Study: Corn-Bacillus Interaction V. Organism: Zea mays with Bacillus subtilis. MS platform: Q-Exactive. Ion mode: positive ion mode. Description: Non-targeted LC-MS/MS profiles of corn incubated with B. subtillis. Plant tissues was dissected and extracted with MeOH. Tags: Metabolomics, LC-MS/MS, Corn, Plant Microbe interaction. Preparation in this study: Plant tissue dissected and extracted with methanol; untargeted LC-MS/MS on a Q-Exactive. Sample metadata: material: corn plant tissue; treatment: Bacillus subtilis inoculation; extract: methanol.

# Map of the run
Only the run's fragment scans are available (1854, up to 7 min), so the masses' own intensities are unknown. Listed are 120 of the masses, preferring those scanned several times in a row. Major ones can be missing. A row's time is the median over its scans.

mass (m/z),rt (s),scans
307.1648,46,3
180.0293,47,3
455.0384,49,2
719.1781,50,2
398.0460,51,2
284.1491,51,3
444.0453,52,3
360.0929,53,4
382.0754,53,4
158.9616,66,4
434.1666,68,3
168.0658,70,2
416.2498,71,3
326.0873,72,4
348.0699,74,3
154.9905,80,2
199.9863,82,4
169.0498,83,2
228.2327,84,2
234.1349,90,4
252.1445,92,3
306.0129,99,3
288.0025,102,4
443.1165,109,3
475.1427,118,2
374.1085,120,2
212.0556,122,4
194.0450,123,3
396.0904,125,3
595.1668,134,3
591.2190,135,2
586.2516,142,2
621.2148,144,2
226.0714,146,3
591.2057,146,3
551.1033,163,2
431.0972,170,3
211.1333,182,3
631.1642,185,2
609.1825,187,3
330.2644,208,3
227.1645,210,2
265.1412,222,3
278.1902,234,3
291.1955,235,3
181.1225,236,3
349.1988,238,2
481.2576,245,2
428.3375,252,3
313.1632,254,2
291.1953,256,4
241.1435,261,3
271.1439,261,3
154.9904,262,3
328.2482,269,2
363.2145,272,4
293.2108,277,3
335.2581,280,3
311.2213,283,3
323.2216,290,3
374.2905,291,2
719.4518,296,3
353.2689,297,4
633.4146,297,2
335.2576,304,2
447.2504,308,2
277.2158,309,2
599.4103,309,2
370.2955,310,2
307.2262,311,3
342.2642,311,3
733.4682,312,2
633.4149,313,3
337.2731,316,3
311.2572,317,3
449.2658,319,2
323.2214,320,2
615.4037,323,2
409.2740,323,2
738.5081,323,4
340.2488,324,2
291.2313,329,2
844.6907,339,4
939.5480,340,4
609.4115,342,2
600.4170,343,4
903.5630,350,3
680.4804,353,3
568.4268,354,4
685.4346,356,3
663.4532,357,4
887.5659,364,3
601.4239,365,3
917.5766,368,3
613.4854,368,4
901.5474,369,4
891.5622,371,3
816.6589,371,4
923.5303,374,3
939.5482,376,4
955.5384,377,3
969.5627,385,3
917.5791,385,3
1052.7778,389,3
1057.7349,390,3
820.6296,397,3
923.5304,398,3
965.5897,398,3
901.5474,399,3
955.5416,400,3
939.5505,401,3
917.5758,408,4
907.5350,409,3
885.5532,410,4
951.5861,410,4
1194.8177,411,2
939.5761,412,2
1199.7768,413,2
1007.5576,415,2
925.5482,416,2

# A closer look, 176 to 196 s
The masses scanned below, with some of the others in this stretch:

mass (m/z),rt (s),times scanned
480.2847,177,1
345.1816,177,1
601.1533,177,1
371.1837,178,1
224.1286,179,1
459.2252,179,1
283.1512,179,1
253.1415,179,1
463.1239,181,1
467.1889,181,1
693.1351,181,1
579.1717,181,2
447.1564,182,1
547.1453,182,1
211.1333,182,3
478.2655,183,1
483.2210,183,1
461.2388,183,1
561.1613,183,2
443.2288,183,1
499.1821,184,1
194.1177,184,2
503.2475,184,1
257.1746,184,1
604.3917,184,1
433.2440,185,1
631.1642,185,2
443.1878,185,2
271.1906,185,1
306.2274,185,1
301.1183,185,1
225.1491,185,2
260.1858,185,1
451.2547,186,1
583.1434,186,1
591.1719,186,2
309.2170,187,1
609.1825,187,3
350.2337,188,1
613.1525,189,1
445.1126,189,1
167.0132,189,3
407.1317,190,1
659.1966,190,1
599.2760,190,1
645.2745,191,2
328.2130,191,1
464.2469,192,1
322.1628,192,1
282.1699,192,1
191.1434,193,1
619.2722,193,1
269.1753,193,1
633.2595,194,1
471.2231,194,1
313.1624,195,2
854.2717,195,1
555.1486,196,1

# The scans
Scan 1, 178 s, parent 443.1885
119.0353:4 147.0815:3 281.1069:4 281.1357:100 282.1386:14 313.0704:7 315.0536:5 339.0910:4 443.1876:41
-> Ion C19H32NaO10+, likely [M+Na]+ of C19H32O10; structure open.
Peaks: 281.1357 = C13H22NaO5+; 443.1876 = precursor

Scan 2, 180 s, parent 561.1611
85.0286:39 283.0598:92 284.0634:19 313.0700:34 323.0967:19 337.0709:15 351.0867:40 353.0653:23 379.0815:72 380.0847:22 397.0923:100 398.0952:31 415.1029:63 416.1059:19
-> cassiaoccidentalin A, CC1OC(c2c(O)cc3oc(-c4ccc(O)cc4)cc(=O)c3c2O)C(OC2OC(C)C(O)C(O)C2O)C(=O)C1O or a close isomer (C27H28O13, [M+H]+).
Structure candidates for C27H28O13 [M+H]+, most likely first: 17% cassiaoccidentalin A, CC1OC(c2c(O)cc3oc(-c4ccc(O)cc4)cc(=O)c3c2O)C(OC2OC(C)C(O)C(O)C2O)C(=O)C1O; 4% CC1OC(c2c(O)cc(O)c3c(=O)cc(-c4ccc(O)cc4)oc23)C(OC2OC(C)C(O)C(O)C2O)C(=O)C1O; 79% something else
Peaks: 85.0286 = C4H5O2+; 283.0598 = C16H11O5+; 313.0700 = C17H13O6+; 323.0967 = C12H19O10+; 337.0709 = C19H13O6+; 351.0867 = C20H15O6+; 353.0653 = C19H13O7+; 379.0815 = C21H15O7+; 397.0923 = C21H17O8+; 415.1029 = C21H19O9+

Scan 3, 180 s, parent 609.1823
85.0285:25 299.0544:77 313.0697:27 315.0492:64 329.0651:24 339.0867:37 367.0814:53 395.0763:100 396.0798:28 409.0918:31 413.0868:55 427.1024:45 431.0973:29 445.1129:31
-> Ion formula C28H33O15+; adduct and structure open.
Peaks: 85.0285 = C4H5O2+; 299.0544 = C16H11O6+; 313.0697 = C17H13O6+; 315.0492 = C16H11O7+; 329.0651 = C17H13O7+; 339.0867 = C19H15O6+; 367.0814 = C20H15O7+; 413.0868 = C21H17O9+; 427.1024 = C22H19O9+; 431.0973 = C21H19O10+; 445.1129 = C22H21O10+

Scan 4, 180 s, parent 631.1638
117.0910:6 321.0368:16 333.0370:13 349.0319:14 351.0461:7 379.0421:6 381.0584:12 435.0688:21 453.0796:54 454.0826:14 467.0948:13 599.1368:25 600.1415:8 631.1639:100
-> Ion C28H32NaO15+, likely [M+Na]+ of C28H32O15; structure open.
Peaks: 117.0910 = C6H13O2+; 321.0368 = C16H10NaO6+; 333.0370 = C17H10NaO6+; 349.0319 = C17H10NaO7+; 351.0461 = C17H12NaO7+; 379.0421 = C18H12NaO8+; 435.0688 = C21H16NaO9+; 453.0796 = C21H18NaO10+; 467.0948 = C22H20NaO10+; 599.1368 = C27H28NaO14+ (loss of CH4O); 631.1639 = precursor

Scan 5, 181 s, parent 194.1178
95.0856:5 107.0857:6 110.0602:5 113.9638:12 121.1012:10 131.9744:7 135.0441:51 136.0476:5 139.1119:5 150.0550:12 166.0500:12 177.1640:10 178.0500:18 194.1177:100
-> Tentative composition C11H16NO2+.
Peaks: 95.0856 = C7H11+ (loss of C4H5NO2); 107.0857 = C8H11+ (loss of C3H5NO2); 110.0602 = C6H8NO+ (loss of C5H8O); 121.1012 = C9H13+ (loss of C2H3NO2); 135.0441 = C8H7O2+ (loss of C3H9N); 139.1119 = C9H15O+ (loss of C2HNO); 150.0550 = C8H8NO2+ (loss of C3H8); 194.1177 = precursor

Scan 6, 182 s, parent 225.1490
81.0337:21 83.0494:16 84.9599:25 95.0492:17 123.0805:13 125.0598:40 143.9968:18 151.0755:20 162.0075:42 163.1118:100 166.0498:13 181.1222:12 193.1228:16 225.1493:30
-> Ion C13H21O3+, likely [M+H]+ of C13H20O3; structure open.
Peaks: 81.0337 = C5H5O+; 83.0494 = C5H7O+; 95.0492 = C6H7O+; 123.0805 = C8H11O+; 125.0598 = C7H9O2+; 151.0755 = C9H11O2+ (loss of C4H10O); 163.1118 = C11H15O+ (loss of C2H6O2); 181.1222 = C11H17O2+ (loss of C2H4O); 193.1228 = C12H17O2+ (loss of CH4O); 225.1493 = precursor

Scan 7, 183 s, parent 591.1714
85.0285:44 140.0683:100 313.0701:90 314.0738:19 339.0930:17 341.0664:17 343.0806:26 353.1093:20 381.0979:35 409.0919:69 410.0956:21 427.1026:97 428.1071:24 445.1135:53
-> Ion C28H31O14+, likely [M+H]+ of C28H30O14; structure open. Likely class: Flavonoids.
Structure candidates for C28H30O14 [M+H]+, most likely first: 13% COc1cc(-c2cc(=O)c3c(O)c(C4OC(C)C(O)C(=O)C4OC4OC(C)C(O)C(O)C4O)c(O)cc3o2)ccc1O (in silico); 87% something else
Peaks: 85.0285 = C4H5O2+; 313.0701 = C17H13O6+; 339.0930 = C12H19O11+; 341.0664 = C18H13O7+; 343.0806 = C18H15O7+; 353.1093 = C13H21O11+; 381.0979 = C21H17O7+; 409.0919 = C22H17O8+; 427.1026 = C22H19O9+; 445.1135 = C22H21O10+

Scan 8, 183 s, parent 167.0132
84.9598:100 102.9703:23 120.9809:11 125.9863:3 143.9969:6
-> Likely inorganic or metal-containing ion.

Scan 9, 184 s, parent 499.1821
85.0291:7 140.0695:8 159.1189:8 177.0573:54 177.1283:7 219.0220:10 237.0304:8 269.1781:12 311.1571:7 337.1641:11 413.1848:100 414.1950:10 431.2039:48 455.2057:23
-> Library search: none. No formula scored well. Fragments with one fitting formula: 85.0291 C4H5O2+.

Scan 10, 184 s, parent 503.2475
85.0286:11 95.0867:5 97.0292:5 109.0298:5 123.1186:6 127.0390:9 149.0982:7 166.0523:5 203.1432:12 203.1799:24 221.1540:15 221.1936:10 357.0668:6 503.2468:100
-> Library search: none. No formula scored well. Fragments with one fitting formula: 97.0292 C5H5O2+, 85.0286 C4H5O2+.

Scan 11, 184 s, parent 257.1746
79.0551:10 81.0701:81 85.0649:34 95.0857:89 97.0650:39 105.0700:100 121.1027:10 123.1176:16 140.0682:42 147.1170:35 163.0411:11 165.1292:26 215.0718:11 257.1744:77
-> Ion C14H25O4+, likely [M+H]+ of C14H24O4; structure open.
Peaks: 79.0551 = C6H7+; 81.0701 = C6H9+; 85.0649 = C5H9O+; 95.0857 = C7H11+; 97.0650 = C6H9O+; 105.0700 = C8H9+; 123.1176 = C9H15+; 147.1170 = C11H15+; 257.1744 = precursor

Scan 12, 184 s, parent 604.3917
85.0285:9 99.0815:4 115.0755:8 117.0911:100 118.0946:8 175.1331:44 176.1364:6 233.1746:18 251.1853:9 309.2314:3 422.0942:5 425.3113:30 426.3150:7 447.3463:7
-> Ion C27H58NO13+, likely [M+NH4]+ of C27H54O13; structure open.
Structure candidates for C27H54O13 [M+NH4]+, most likely first: 14% CC(O)COC(C)COC(C)COC(C)COC(C)COC(C)COC(C)COC1OC(CO)C(O)C(O)C1O (in silico); 4% CC(CO)OCC(C)OCC(C)OCC(C)OCC(C)OCC(C)OCC(C)OC1OC(CO)C(O)C(O)C1O (in silico); 82% something else
Peaks: 85.0285 = C4H5O2+; 115.0755 = C6H11O2+; 117.0911 = C6H13O2+; 175.1331 = C9H19O3+; 233.1746 = C12H25O4+; 251.1853 = C12H27O5+; 425.3113 = C21H45O8+

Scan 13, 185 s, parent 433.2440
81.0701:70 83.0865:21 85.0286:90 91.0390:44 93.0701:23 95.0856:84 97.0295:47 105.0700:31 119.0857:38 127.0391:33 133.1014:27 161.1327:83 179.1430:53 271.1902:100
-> Ion formula C21H37O9+; adduct and structure open. Another ion of the same compound would help confirm this.
Peaks: 81.0701 = C6H9+; 83.0865 = C6H11+; 85.0286 = C4H5O2+; 91.0390 = C3H7O3+; 93.0701 = C7H9+; 95.0856 = C7H11+; 105.0700 = C8H9+; 119.0857 = C9H11+; 127.0391 = C6H7O3+; 133.1014 = C10H13+; 161.1327 = C12H17+; 179.1430 = C12H19O+; 271.1902 = C15H27O4+

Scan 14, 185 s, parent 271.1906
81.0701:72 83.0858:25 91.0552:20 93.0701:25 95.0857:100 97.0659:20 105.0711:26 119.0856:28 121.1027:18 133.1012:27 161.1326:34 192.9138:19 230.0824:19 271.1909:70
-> Ion formula C15H27O4+; adduct and structure open.
Peaks: 81.0701 = C6H9+; 83.0858 = C6H11+; 91.0552 = C7H7+; 93.0701 = C7H9+; 95.0857 = C7H11+; 119.0856 = C9H11+; 133.1012 = C10H13+; 161.1326 = C12H17+; 271.1909 = precursor

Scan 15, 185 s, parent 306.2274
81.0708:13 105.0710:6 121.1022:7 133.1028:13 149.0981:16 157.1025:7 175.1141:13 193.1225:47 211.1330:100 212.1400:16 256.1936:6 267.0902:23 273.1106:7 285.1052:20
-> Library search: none. Ranked ion formulas (unconfirmed): C15H32NO5+, score 0.46. Fragments with one fitting formula: 121.1022 C9H13+, 81.0708 C6H9+.

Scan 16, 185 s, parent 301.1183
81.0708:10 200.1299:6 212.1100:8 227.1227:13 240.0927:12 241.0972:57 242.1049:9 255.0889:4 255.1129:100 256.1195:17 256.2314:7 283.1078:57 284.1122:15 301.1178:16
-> Ion formula C16H17N2O4+; adduct and structure open.
Peaks: 81.0708 = C6H9+; 241.0972 = C14H13N2O2+ (loss of C2H4O2); 255.1129 = C15H15N2O2+ (loss of CH2O2); 256.1195 = C15H16N2O2+•; 283.1078 = C16H15N2O3+ (loss of H2O); 301.1178 = precursor

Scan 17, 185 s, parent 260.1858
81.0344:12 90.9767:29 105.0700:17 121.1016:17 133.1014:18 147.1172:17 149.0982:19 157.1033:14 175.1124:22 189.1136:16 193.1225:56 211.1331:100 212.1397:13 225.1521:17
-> Ion C13H26NO4+, likely [M+NH4]+ of C13H22O4; structure open.
Peaks: 81.0344 = C5H5O+; 105.0700 = C8H9+; 121.1016 = C9H13+; 133.1014 = C10H13+; 147.1172 = C11H15+; 175.1124 = C12H15O+; 193.1225 = C12H17O2+; 211.1331 = C12H19O3+

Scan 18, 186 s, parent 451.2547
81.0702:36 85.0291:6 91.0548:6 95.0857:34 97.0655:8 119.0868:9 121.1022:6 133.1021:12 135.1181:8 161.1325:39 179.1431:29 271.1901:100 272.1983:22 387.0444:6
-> Ion C21H39O10+, likely [M+H]+ of C21H38O10; structure open.
Peaks: 81.0702 = C6H9+; 85.0291 = C4H5O2+; 91.0548 = C7H7+; 95.0857 = C7H11+; 97.0655 = C6H9O+; 121.1022 = C9H13+; 133.1021 = C10H13+; 161.1325 = C12H17+; 179.1431 = C12H19O+; 271.1901 = C15H27O4+

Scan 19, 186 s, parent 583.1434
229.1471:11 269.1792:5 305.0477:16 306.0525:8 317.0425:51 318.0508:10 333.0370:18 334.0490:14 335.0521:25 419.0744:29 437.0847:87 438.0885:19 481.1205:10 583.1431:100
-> Elutes with scan 2, and together they fit one molecule, C27H28O13, as [M+H]+ there and [M+Na]+ here. So this ion is probably C27H28NaO13+.
Structure candidates for C27H28O13 [M+Na]+, most likely first: 28% Apimaysin, CC1OC(c2c(O)cc3oc(-c4ccc(O)cc4)cc(=O)c3c2O)C(OC2OC(C)C(O)C(O)C2O)C(O)C1=O; 6% CC1OC(c2c(O)cc(O)c3c(=O)cc(-c4ccc(O)cc4)oc23)C(OC2OC(C)C(O)C(O)C2O)C(O)C1=O (in silico); 66% something else
Peaks: 305.0477 = C9H14NaO10+; 317.0425 = C17H10NaO5+; 333.0370 = C17H10NaO6+; 335.0521 = C17H12NaO6+; 419.0744 = C21H16NaO8+; 437.0847 = C21H18NaO9+; 583.1431 = precursor

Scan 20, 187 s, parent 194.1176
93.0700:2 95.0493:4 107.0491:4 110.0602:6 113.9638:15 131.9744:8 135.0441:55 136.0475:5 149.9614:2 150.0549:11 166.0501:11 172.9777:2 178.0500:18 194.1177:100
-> Ion C11H16NO2+, likely [M+H]+ of C11H15NO2; structure open.
Peaks: 93.0700 = C7H9+; 95.0493 = C6H7O+ (loss of C5H9NO); 107.0491 = C7H7O+ (loss of C4H9NO); 110.0602 = C6H8NO+ (loss of C5H8O); 135.0441 = C8H7O2+ (loss of C3H9N); 150.0549 = C8H8NO2+ (loss of C3H8); 194.1177 = precursor

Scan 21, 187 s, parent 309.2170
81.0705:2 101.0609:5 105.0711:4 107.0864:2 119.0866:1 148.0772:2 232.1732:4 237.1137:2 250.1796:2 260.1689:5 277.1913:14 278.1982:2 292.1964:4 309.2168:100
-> Tentative composition C17H29N2O3+. A better scan would help confirm this.

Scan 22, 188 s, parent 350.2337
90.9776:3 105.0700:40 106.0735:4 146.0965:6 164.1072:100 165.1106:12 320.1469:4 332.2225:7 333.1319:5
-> Level 4: C20H32NO4+.
Peaks: 105.0700 = C8H9+; 146.0965 = C10H12N+; 164.1072 = C10H14NO+; 332.2225 = C20H30NO3+ (loss of H2O)

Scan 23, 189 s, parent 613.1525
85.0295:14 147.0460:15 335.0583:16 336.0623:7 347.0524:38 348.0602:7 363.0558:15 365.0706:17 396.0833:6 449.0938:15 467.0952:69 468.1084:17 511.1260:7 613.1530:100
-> Appears at about the same time as scan 7, and together they fit one molecule, C28H30O14, as [M+H]+ there and [M+Na]+ here. So this ion is probably C28H30NaO14+.
Peaks: 335.0583 = C10H16NaO11+; 347.0524 = C18H12NaO6+; 449.0938 = C17H21O14+; 467.0952 = C22H20NaO10+; 511.1260 = C26H23O11+; 613.1530 = precursor

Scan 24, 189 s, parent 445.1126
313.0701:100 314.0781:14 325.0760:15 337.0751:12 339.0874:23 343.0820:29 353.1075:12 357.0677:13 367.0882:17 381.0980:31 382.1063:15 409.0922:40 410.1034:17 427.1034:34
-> Ion C22H21O10+, likely [M+H]+ of C22H20O10; structure open.
Peaks: 313.0701 = C17H13O6+; 314.0781 = C17H14O6+•; 339.0874 = C19H15O6+; 343.0820 = C18H15O7+; 381.0980 = C21H17O7+ (loss of CH2O2 + H2O); 382.1063 = C21H18O7+•; 409.0922 = C22H17O8+ (loss of 2 H2O); 427.1034 = C22H19O9+ (loss of H2O)

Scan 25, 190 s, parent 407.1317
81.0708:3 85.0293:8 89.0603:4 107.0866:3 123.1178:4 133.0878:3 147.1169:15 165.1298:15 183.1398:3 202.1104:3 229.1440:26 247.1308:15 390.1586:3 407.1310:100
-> Tentative composition C18H24NaO9+.
Peaks: 81.0708 = C6H9+; 85.0293 = C4H5O2+; 89.0603 = C4H9O2+; 107.0866 = C8H11+; 123.1178 = C9H15+; 147.1169 = C11H15+; 229.1440 = C12H21O4+; 247.1308 = C13H20NaO3+; 407.1310 = precursor

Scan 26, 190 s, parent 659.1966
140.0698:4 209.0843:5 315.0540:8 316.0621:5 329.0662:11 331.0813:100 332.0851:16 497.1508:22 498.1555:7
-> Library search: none. Ranked ion formulas (unconfirmed): C24H39N2O17S+, score 0.34.

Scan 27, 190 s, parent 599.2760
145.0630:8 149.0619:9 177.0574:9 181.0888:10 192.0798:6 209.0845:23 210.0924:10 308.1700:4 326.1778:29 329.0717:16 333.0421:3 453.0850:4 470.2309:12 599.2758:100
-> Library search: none. No formula scored well. Precursor loses C5H7NO3 to 470.2309.

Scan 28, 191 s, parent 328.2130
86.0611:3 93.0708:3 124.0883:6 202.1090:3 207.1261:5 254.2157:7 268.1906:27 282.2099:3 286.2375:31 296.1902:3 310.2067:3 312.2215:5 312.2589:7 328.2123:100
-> Tentative composition C17H30NO5+. A better scan would help confirm this.

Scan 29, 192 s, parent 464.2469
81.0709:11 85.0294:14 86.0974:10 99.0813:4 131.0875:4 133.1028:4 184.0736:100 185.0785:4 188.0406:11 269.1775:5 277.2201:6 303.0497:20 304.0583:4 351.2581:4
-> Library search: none. No formula scored well. Fragments with one fitting formula: 86.0974 C5H12N+, 85.0294 C4H5O2+, 81.0709 C6H9+.

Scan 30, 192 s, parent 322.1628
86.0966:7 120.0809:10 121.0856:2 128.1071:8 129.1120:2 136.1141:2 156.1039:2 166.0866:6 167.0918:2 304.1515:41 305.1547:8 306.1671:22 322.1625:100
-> Tentative composition C15H25NNaO5+.
Peaks: 86.0966 = C5H12N+; 120.0809 = C8H10N+; 128.1071 = C7H14NO+; 166.0866 = C9H12NO2+; 304.1515 = C15H23NNaO4+ (loss of H2O); 322.1625 = precursor

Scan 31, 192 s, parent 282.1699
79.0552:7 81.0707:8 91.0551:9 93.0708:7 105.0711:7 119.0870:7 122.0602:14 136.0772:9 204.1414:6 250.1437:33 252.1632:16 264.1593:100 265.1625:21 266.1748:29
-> Ion formula C15H24NO4+; adduct and structure open.
Peaks: 79.0552 = C6H7+; 81.0707 = C6H9+; 91.0551 = C7H7+; 93.0708 = C7H9+; 122.0602 = C7H8NO+; 250.1437 = C14H20NO3+ (loss of CH4O); 264.1593 = C15H22NO3+ (loss of H2O)

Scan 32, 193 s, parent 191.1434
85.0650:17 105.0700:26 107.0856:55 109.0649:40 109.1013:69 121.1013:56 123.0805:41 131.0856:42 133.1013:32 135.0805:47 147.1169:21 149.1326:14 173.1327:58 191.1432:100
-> Ion formula C13H19O+; adduct and structure open.
Peaks: 85.0650 = C5H9O+; 105.0700 = C8H9+ (loss of C5H10O); 107.0856 = C8H11+ (loss of C5H8O); 109.0649 = C7H9O+ (loss of C6H10); 109.1013 = C8H13+ (loss of C5H6O); 121.1013 = C9H13+ (loss of C4H6O); 123.0805 = C8H11O+ (loss of C5H8); 131.0856 = C10H11+ (loss of C3H8O); 133.1013 = C10H13+ (loss of C3H6O); 135.0805 = C9H11O+ (loss of C4H8); 147.1169 = C11H15+ (loss of C2H4O); 149.1326 = C11H17+ (loss of C2H2O); 173.1327 = C13H17+ (loss of H2O); 191.1432 = precursor

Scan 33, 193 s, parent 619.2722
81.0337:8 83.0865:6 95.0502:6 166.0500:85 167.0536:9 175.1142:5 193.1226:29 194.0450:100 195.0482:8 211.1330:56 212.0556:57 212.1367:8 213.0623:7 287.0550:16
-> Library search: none. No formula scored well. Fragments with one fitting formula: 95.0502 C6H7O+, 83.0865 C6H11+.

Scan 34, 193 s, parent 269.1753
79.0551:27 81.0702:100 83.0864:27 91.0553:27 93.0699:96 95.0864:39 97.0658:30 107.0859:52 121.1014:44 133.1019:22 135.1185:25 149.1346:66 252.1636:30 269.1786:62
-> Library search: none. No formula scored well. Fragments with one fitting formula: 133.1019 C10H13+, 121.1014 C9H13+, 107.0859 C8H11+, 97.0658 C6H9O+, 95.0864 C7H11+, 93.0699 C7H9+, 83.0864 C6H11+, 81.0702 C6H9+, 79.0551 C6H7+.

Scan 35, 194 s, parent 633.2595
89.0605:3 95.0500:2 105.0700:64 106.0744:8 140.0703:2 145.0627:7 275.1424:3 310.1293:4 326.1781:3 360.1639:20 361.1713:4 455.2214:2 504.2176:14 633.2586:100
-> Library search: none. Ranked ion formulas (unconfirmed): C26H41N4O14+, score 0.08. Precursor loses C5H7NO3 to 504.2176. Fragments with one fitting formula: 105.0700 C8H9+.

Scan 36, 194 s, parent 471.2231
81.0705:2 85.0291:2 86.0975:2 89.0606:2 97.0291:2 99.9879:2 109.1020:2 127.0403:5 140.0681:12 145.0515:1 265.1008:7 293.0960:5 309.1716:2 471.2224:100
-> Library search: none. No formula scored well. Precursor loses C6H10O5 to 309.1716. Fragments with one fitting formula: 109.1020 C8H13+, 97.0291 C5H5O2+, 89.0606 C4H9O2+, 85.0291 C4H5O2+, 81.0705 C6H9+.

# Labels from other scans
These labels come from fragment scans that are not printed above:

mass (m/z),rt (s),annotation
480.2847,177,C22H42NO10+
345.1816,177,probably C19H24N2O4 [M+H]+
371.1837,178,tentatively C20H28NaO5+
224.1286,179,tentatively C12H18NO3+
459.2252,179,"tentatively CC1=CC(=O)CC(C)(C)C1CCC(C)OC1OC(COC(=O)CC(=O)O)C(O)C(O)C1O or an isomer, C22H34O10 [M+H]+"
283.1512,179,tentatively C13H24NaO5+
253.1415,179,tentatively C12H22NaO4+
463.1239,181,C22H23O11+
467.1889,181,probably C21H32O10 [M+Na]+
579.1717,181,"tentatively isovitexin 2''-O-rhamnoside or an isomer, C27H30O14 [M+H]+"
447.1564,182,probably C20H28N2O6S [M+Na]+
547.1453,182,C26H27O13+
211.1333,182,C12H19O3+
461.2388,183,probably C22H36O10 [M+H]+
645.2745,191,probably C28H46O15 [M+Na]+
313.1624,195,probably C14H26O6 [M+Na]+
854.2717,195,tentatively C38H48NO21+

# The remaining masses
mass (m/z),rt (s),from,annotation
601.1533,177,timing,probably [M+Na]+ of the molecule that gives 579.1717 (tentatively isovitexin 2''-O-rhamnoside or an isomer)
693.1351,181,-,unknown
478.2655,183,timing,probably [M+NH4]+ of the molecule that gives 461.2388 (C22H36O10)
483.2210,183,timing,probably [M+Na]+ of the molecule that gives 461.2388 (C22H36O10)
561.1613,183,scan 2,"cassiaoccidentalin A or an isomer, C27H28O13 [M+H]+"
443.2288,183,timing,probably [M+H-H2O]+ of the molecule that gives 461.2388 (C22H36O10)
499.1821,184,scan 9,unknown
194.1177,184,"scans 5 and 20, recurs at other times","probably C11H15NO2 [M+H]+ (perhaps background, or a peak's tail)"
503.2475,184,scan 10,unknown
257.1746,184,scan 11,probably C14H24O4 [M+H]+
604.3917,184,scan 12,probably C27H54O13 [M+NH4]+
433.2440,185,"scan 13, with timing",probably [M+H-H2O]+ of the molecule that gives 451.2547 (C21H38O10)
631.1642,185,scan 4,probably C28H32O15 [M+Na]+
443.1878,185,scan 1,probably C19H32O10 [M+Na]+
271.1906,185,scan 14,C15H27O4+
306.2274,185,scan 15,unknown
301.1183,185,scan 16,C16H17N2O4+
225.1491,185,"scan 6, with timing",probably [M+H-H2O]+ of the molecule that gives 260.1858 (C13H22O4)
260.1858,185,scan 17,probably C13H22O4 [M+NH4]+
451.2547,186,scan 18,probably C21H38O10 [M+H]+
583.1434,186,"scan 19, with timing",probably [M+Na]+ of the molecule that gives 561.1613 (cassiaoccidentalin A or an isomer)
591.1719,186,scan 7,probably C28H30O14 [M+H]+
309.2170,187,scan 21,tentatively C17H29N2O3+
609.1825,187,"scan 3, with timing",probably [M+H]+ of the molecule that gives 631.1642 (C28H32O15)
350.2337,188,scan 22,C20H32NO4+
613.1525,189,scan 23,probably C28H30O14 [M+Na]+
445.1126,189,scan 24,probably C22H20O10 [M+H]+
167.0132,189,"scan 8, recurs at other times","probably an inorganic or metal-containing ion (perhaps background, or a peak's tail)"
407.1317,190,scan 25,tentatively C18H24NaO9+
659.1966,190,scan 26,unknown
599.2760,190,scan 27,unknown
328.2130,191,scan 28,tentatively C17H30NO5+
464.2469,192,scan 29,unknown
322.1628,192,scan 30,tentatively C15H25NNaO5+
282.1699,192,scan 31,C15H24NO4+
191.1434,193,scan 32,C13H19O+
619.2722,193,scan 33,unknown
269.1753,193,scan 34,unknown
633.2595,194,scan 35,unknown
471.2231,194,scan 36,unknown
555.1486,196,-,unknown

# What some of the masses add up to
- At 181 s, 2 masses probably come from one molecule, tentatively isovitexin 2''-O-rhamnoside or an isomer (C27H30O14): 579.1717 [M+H]+ and 601.1533 [M+Na]+.
- At 183 s, 4 masses probably come from one molecule, C22H36O10: 461.2388 [M+H]+, 483.2210 [M+Na]+, 478.2655 [M+NH4]+ and 443.2288 [M+H-H2O]+.
- At 183 s, 2 masses probably come from one molecule, cassiaoccidentalin A or an isomer (C27H28O13): 561.1613 [M+H]+ and 583.1434 [M+Na]+.
- At 185 s, 2 masses probably come from one molecule, C28H32O15: 631.1642 [M+Na]+ and 609.1825 [M+H]+.
- At 185 s, 2 masses probably come from one molecule, C13H22O4: 260.1858 [M+NH4]+ and 225.1491 [M+H-H2O]+.
- At 186 s, 2 masses probably come from one molecule, C21H38O10: 451.2547 [M+H]+ and 433.2440 [M+H-H2O]+.